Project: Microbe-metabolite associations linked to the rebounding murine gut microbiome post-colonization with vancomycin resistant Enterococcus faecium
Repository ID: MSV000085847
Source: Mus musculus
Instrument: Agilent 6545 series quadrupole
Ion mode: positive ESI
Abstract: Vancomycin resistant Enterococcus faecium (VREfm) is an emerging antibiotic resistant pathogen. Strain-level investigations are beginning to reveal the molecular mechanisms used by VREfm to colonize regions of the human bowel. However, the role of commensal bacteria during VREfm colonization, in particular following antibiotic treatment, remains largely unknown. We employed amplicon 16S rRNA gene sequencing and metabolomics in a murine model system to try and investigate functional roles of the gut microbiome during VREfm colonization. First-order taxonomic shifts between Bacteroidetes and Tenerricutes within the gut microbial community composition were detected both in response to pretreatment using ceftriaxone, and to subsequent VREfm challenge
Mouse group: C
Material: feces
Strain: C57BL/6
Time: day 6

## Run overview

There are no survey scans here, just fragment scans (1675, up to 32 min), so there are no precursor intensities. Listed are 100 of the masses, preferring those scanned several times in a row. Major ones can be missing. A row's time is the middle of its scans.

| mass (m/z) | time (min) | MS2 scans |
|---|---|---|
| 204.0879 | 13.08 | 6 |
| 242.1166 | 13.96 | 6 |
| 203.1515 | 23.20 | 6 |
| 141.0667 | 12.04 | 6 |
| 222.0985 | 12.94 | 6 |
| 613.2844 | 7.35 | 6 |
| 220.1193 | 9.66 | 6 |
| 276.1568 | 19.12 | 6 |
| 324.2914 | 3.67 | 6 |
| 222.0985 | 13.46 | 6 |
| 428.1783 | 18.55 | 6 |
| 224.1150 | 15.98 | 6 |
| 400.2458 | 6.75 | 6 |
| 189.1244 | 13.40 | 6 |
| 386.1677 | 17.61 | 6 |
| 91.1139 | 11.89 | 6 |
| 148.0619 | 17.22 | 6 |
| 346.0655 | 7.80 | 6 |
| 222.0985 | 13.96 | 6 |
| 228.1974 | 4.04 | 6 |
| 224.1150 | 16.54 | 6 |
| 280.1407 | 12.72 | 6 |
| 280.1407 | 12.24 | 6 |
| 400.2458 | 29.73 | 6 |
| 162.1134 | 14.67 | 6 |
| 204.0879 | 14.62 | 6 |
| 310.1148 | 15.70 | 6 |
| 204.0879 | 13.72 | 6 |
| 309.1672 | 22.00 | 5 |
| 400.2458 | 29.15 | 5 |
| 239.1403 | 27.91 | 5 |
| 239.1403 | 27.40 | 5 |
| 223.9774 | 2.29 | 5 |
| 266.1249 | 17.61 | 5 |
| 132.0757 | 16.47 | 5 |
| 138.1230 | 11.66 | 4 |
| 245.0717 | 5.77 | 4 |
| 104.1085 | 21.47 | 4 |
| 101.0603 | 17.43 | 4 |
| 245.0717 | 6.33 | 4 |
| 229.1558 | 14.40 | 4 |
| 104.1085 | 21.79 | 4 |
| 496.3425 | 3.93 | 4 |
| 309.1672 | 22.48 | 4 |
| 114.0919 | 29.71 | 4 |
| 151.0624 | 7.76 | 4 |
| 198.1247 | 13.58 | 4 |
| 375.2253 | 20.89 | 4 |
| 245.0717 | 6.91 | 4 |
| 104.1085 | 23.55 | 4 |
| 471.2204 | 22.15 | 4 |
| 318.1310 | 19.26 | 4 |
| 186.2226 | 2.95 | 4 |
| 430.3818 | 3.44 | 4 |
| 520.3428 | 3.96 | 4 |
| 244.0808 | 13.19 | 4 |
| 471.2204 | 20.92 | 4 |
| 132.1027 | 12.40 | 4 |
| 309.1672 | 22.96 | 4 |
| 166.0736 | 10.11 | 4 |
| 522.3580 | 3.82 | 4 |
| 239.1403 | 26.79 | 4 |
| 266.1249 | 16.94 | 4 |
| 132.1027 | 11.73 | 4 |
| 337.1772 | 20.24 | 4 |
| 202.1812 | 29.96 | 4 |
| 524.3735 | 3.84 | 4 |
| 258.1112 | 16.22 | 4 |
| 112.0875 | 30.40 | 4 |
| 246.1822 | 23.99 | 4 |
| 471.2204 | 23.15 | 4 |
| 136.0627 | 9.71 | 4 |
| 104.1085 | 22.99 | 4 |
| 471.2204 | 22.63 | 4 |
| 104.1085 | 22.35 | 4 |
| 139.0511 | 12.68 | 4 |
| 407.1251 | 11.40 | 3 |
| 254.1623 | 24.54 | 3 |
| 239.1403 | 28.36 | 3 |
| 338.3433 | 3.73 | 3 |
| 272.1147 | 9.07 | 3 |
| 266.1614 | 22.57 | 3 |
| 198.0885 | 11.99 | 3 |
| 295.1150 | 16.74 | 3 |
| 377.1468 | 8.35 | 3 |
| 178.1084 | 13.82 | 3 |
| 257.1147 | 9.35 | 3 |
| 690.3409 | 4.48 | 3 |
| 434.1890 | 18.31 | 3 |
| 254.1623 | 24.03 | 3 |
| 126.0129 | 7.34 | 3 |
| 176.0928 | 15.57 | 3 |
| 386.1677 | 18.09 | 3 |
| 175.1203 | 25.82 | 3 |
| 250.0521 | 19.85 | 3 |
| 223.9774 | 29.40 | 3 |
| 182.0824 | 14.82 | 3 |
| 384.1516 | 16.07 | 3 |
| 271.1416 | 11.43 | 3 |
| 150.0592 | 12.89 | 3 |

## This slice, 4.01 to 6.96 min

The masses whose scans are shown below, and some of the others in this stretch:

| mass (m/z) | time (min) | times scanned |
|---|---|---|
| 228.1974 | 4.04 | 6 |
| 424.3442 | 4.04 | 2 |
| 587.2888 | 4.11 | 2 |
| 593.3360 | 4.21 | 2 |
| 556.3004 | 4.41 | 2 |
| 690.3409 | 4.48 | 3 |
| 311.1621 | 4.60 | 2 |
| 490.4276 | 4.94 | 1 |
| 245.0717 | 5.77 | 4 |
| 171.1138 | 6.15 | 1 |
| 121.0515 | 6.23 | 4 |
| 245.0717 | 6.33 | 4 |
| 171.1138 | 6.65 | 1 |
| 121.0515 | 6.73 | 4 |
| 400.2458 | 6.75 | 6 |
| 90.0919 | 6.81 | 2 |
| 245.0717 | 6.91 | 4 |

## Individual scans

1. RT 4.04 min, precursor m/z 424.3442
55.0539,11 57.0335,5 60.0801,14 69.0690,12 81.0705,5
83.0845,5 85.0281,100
The ion is C25H46NO4+. Confidence 1.00. Class: Fatty Acyls.
Annotated peaks:
85.0281 C4H5O2+
83.0845 C6H11+
81.0705 C6H9+
69.0690 C5H9+
60.0801 C3H10N+
57.0335 C3H5O+
55.0539 C4H7+

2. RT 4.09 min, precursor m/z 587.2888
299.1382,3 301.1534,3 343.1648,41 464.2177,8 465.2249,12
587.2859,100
C33H39N4O6+; most likely C33H38N4O6 as [M+H]+. No structure assigned. Confidence 0.94. Class: Tetrapyrroles and derivatives.
Candidates for C33H38N4O6 [M+H]+, with the chance of each:
C=CC1=C(C)C(Cc2[nH]c(C=C3N=C(CC4NC(=O)C(C)=C4C=C)C(C)=C3CCC(=O)O)c(CCC(=O)O)c2C)NC1=O (in silico) (0.13)
none of these (0.87)
Annotated peaks:
587.2859 C33H39N4O6+ precursor
465.2249 C26H31N3O5+•
464.2177 C26H30N3O5+
343.1648 C19H23N2O4+
301.1534 C17H21N2O3+
299.1382 C17H19N2O3+

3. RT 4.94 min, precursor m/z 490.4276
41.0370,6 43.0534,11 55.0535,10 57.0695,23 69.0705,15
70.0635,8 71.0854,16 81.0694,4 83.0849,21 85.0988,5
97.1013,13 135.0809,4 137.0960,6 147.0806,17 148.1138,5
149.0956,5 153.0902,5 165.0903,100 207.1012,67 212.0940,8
The ion is C31H56NO3+. Confidence 1.00. Class: Prenol lipids.
Annotated peaks:
207.1012 C12H15O3+
165.0903 C10H13O2+
153.0902 C9H13O2+
149.0956 C10H13O+
147.0806 C10H11O+
137.0960 C9H13O+
135.0809 C9H11O+
97.1013 C7H13+
83.0849 C6H11+
81.0694 C6H9+
71.0854 C5H11+
69.0705 C5H9+
57.0695 C4H9+
55.0535 C4H7+
43.0534 C3H7+

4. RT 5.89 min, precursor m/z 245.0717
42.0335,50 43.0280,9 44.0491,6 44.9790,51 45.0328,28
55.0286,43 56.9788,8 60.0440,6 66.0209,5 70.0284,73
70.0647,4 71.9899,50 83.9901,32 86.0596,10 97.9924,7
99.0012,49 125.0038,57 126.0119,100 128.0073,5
C8H13N4O3S+; most likely C8H12N4O3S as [M+H]+. No structure assigned. Confidence 0.95.
Candidates for C8H12N4O3S [M+H]+, with the chance of each:
CON=C(C(=O)NCCO)c1csc(N)n1 (0.46)
none of these (0.54)
Annotated peaks:
126.0119 C4H4N3S+
125.0038 C4H3N3S+•
99.0012 C3H3N2S+
86.0596 C4H8NO+
83.9901 C3H2NS+
71.9899 C2H2NS+
70.0647 C4H8N+
70.0284 C3H4NO+
60.0440 C2H6NO+
56.9788 C2HS+
55.0286 C2H3N2+
45.0328 C2H5O+
44.9790 CHS+
44.0491 C2H6N+
42.0335 C2H4N+

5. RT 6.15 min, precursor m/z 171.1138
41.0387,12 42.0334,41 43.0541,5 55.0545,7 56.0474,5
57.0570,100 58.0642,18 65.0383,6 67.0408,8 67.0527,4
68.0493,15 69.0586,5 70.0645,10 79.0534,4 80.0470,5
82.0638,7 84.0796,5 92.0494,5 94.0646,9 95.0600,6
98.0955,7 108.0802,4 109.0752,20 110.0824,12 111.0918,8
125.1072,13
C8H15N2O2+; most likely C8H14N2O2 as [M+H]+. No structure assigned. Confidence 0.95.
Annotated peaks:
125.1072 C7H13N2+
111.0918 C6H11N2+
109.0752 C6H9N2+
108.0802 C7H10N+
98.0955 C6H12N+
95.0600 C5H7N2+
94.0646 C6H8N+
92.0494 C6H6N+
79.0534 C6H7+
70.0645 C4H8N+
68.0493 C4H6N+
65.0383 C5H5+
58.0642 C3H8N+
55.0545 C4H7+
43.0541 C3H7+
42.0334 C2H4N+
41.0387 C3H5+

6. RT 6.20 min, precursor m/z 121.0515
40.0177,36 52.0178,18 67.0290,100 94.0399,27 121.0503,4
[M+H]+ of Purine (C5H4N4); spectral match. c1ncc2nc[nH]c2n1. Compound class: Imidazopyrimidines.
Annotated peaks:
121.0503 C5H5N4+ precursor
94.0399 C4H4N3+
67.0290 C3H3N2+
52.0178 C3H2N+
40.0177 C2H2N+

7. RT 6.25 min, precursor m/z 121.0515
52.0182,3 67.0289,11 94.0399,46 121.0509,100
Neutral formula C5H4N4 ([M+H]+); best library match Purine, SMILES c1ncc2nc[nH]c2n1.
Annotated peaks:
121.0509 C5H5N4+ precursor
94.0399 C4H4N3+
67.0289 C3H3N2+
52.0182 C3H2N+

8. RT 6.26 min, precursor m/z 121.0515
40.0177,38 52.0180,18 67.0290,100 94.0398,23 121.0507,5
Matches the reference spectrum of Purine. Formula C5H4N4, ion [M+H]+, structure c1ncc2nc[nH]c2n1.
Annotated peaks:
121.0507 C5H5N4+ precursor
94.0398 C4H4N3+
67.0290 C3H3N2+
52.0180 C3H2N+
40.0177 C2H2N+

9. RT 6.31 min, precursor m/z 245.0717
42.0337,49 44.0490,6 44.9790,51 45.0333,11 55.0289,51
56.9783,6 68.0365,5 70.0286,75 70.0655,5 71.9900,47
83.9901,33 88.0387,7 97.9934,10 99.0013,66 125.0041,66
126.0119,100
C8H13N4O3S+; most likely C8H12N4O3S as [M+H]+. No structure assigned. Confidence 0.95.
Candidates for C8H12N4O3S [M+H]+, with the chance of each:
CON=C(C(=O)NCCO)c1csc(N)n1 (0.46)
none of these (0.54)
Annotated peaks:
126.0119 C4H4N3S+
125.0041 C4H3N3S+•
99.0013 C3H3N2S+
97.9934 C3H2N2S+•
88.0387 C3H6NO2+
83.9901 C3H2NS+
71.9900 C2H2NS+
70.0655 C4H8N+
70.0286 C3H4NO+
56.9783 C2HS+
55.0289 C2H3N2+
45.0333 C2H5O+
44.9790 CHS+
44.0490 C2H6N+
42.0337 C2H4N+

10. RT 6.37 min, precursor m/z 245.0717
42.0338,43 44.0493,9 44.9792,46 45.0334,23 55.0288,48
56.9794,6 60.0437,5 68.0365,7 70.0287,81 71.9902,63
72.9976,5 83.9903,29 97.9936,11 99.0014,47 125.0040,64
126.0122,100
C8H13N4O3S+; most likely C8H12N4O3S as [M+H]+. No structure assigned. Confidence 0.95.
Candidates for C8H12N4O3S [M+H]+, with the chance of each:
CON=C(C(=O)NCCO)c1csc(N)n1 (0.46)
none of these (0.54)
Annotated peaks:
126.0122 C4H4N3S+
125.0040 C4H3N3S+•
99.0014 C3H3N2S+
97.9936 C3H2N2S+•
83.9903 C3H2NS+
71.9902 C2H2NS+
70.0287 C3H4NO+
60.0437 C2H6NO+
56.9794 C2HS+
55.0288 C2H3N2+
45.0334 C2H5O+
44.9792 CHS+
44.0493 C2H6N+
42.0338 C2H4N+

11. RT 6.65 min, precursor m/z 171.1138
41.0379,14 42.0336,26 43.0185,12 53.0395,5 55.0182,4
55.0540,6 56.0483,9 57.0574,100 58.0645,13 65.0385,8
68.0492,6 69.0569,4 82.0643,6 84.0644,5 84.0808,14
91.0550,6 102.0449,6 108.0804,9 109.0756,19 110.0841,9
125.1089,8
C8H15N2O2+; most likely C8H14N2O2 as [M+H]+. No structure assigned. Confidence 0.94.
Annotated peaks:
109.0756 C6H9N2+
108.0804 C7H10N+
91.0550 C7H7+
84.0808 C5H10N+
82.0643 C5H8N+
68.0492 C4H6N+
65.0385 C5H5+
58.0645 C3H8N+
55.0540 C4H7+
55.0182 C3H3O+
53.0395 C4H5+
43.0185 C2H3O+
42.0336 C2H4N+
41.0379 C3H5+

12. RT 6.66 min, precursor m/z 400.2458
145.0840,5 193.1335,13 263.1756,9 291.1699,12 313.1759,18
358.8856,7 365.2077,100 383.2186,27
C19H34N3O6+; most likely C19H30N2O6 as [M+NH4]+. No structure assigned. Confidence 0.93.
Annotated peaks:
365.2077 C19H29N2O5+
313.1759 C15H25N2O5+
291.1699 C16H23N2O3+
263.1756 C15H23N2O2+
193.1335 C11H17N2O+

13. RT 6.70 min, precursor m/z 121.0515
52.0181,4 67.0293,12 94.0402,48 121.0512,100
[M+H]+ of Purine (C5H4N4); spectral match. c1ncc2nc[nH]c2n1.
Annotated peaks:
121.0512 C5H5N4+ precursor
94.0402 C4H4N3+
67.0293 C3H3N2+
52.0181 C3H2N+

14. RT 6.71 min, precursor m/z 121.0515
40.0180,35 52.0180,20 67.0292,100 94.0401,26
Neutral formula C5H4N4 ([M+H]+); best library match Purine, SMILES c1ncc2nc[nH]c2n1. Belongs to Organoheterocyclic compounds / Imidazopyrimidines.
Annotated peaks:
94.0401 C4H4N3+
67.0292 C3H3N2+
52.0180 C3H2N+
40.0180 C2H2N+

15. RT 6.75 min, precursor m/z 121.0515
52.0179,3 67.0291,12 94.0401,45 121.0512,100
Purine, C5H4N4, [M+H]+, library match (level 2). SMILES c1ncc2nc[nH]c2n1.
Annotated peaks:
121.0512 C5H5N4+ precursor
94.0401 C4H4N3+
67.0291 C3H3N2+
52.0179 C3H2N+

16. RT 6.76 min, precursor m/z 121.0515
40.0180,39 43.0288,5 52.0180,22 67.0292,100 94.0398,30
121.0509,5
Level 2: Purine | C5H4N4 | [M+H]+ | c1ncc2nc[nH]c2n1.
Annotated peaks:
121.0509 C5H5N4+ precursor
94.0398 C4H4N3+
67.0292 C3H3N2+
52.0180 C3H2N+
40.0180 C2H2N+

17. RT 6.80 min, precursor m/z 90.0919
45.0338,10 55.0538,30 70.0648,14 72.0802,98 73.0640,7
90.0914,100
C4H12NO+; most likely C4H11NO as [M+H]+. No structure assigned. Confidence 0.99. Class: Organonitrogen compounds.
Candidates for C4H11NO [M+H]+, with the chance of each:
Dimethylethanolamine, CN(C)CCO (0.40)
4-Amino-1-butanol, NCCCCO (0.09)
3-aminobutan-2-ol, CC(N)C(C)O (0.04)
none of these (0.47)
Annotated peaks:
90.0914 C4H12NO+ precursor
73.0640 C4H9O+
72.0802 C4H10N+
55.0538 C4H7+
45.0338 C2H5O+

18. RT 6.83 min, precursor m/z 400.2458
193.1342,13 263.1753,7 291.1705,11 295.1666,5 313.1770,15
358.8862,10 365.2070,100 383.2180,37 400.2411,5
C19H34N3O6+; most likely C19H30N2O6 as [M+NH4]+. No structure assigned. Confidence 0.93.
Annotated peaks:
400.2411 C19H34N3O6+ precursor
383.2180 C19H31N2O6+
365.2070 C19H29N2O5+
291.1705 C16H23N2O3+
263.1753 C15H23N2O2+
193.1342 C11H17N2O+

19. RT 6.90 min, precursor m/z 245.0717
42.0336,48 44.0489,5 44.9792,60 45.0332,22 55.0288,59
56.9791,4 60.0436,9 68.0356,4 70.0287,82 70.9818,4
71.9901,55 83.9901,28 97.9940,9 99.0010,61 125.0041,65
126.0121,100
C8H13N4O3S+; most likely C8H12N4O3S as [M+H]+. No structure assigned. Confidence 0.95.
Candidates for C8H12N4O3S [M+H]+, with the chance of each:
CON=C(C(=O)NCCO)c1csc(N)n1 (0.46)
none of these (0.54)
Annotated peaks:
126.0121 C4H4N3S+
125.0041 C4H3N3S+•
99.0010 C3H3N2S+
83.9901 C3H2NS+
71.9901 C2H2NS+
70.0287 C3H4NO+
60.0436 C2H6NO+
56.9791 C2HS+
55.0288 C2H3N2+
45.0332 C2H5O+
44.9792 CHS+
44.0489 C2H6N+
42.0336 C2H4N+

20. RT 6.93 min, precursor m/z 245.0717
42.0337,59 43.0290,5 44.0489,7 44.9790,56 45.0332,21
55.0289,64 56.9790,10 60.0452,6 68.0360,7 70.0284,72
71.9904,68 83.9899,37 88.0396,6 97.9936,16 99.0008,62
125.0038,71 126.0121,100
C8H13N4O3S+; most likely C8H12N4O3S as [M+H]+. No structure assigned. Confidence 0.95.
Candidates for C8H12N4O3S [M+H]+, with the chance of each:
CON=C(C(=O)NCCO)c1csc(N)n1 (0.46)
none of these (0.54)
Annotated peaks:
126.0121 C4H4N3S+
125.0038 C4H3N3S+•
99.0008 C3H3N2S+
97.9936 C3H2N2S+•
88.0396 C3H6NO2+
83.9899 C3H2NS+
71.9904 C2H2NS+
70.0284 C3H4NO+
60.0452 C2H6NO+
56.9790 C2HS+
55.0289 C2H3N2+
45.0332 C2H5O+
44.9790 CHS+
44.0489 C2H6N+
42.0337 C2H4N+

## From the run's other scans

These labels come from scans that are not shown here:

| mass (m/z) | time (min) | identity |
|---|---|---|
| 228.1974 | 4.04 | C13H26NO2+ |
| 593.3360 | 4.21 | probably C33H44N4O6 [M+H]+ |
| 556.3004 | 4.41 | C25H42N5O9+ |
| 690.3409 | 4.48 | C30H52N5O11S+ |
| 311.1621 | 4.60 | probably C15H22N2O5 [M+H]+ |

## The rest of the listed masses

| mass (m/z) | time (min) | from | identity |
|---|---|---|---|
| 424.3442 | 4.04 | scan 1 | C25H46NO4+ |
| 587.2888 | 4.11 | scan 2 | probably C33H38N4O6 [M+H]+ |
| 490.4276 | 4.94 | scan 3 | C31H56NO3+ |
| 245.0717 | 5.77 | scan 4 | probably C8H12N4O3S [M+H]+ |
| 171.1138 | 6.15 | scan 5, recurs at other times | probably C8H14N2O2 [M+H]+ (perhaps background, or a peak's tail) |
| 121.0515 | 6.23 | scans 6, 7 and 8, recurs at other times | putatively Purine, C5H4N4 [M+H]+ (perhaps background, or a peak's tail) |
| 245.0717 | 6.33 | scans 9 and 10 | probably C8H12N4O3S [M+H]+ |
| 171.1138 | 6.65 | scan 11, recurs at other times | probably C8H14N2O2 [M+H]+ (perhaps background, or a peak's tail) |
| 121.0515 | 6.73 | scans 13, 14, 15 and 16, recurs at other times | putatively Purine, C5H4N4 [M+H]+ (perhaps background, or a peak's tail) |
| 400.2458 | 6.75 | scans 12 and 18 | probably C19H30N2O6 [M+NH4]+ |
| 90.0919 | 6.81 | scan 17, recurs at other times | probably C4H11NO [M+H]+ (perhaps background, or a peak's tail) |
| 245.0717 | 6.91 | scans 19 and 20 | probably C8H12N4O3S [M+H]+ |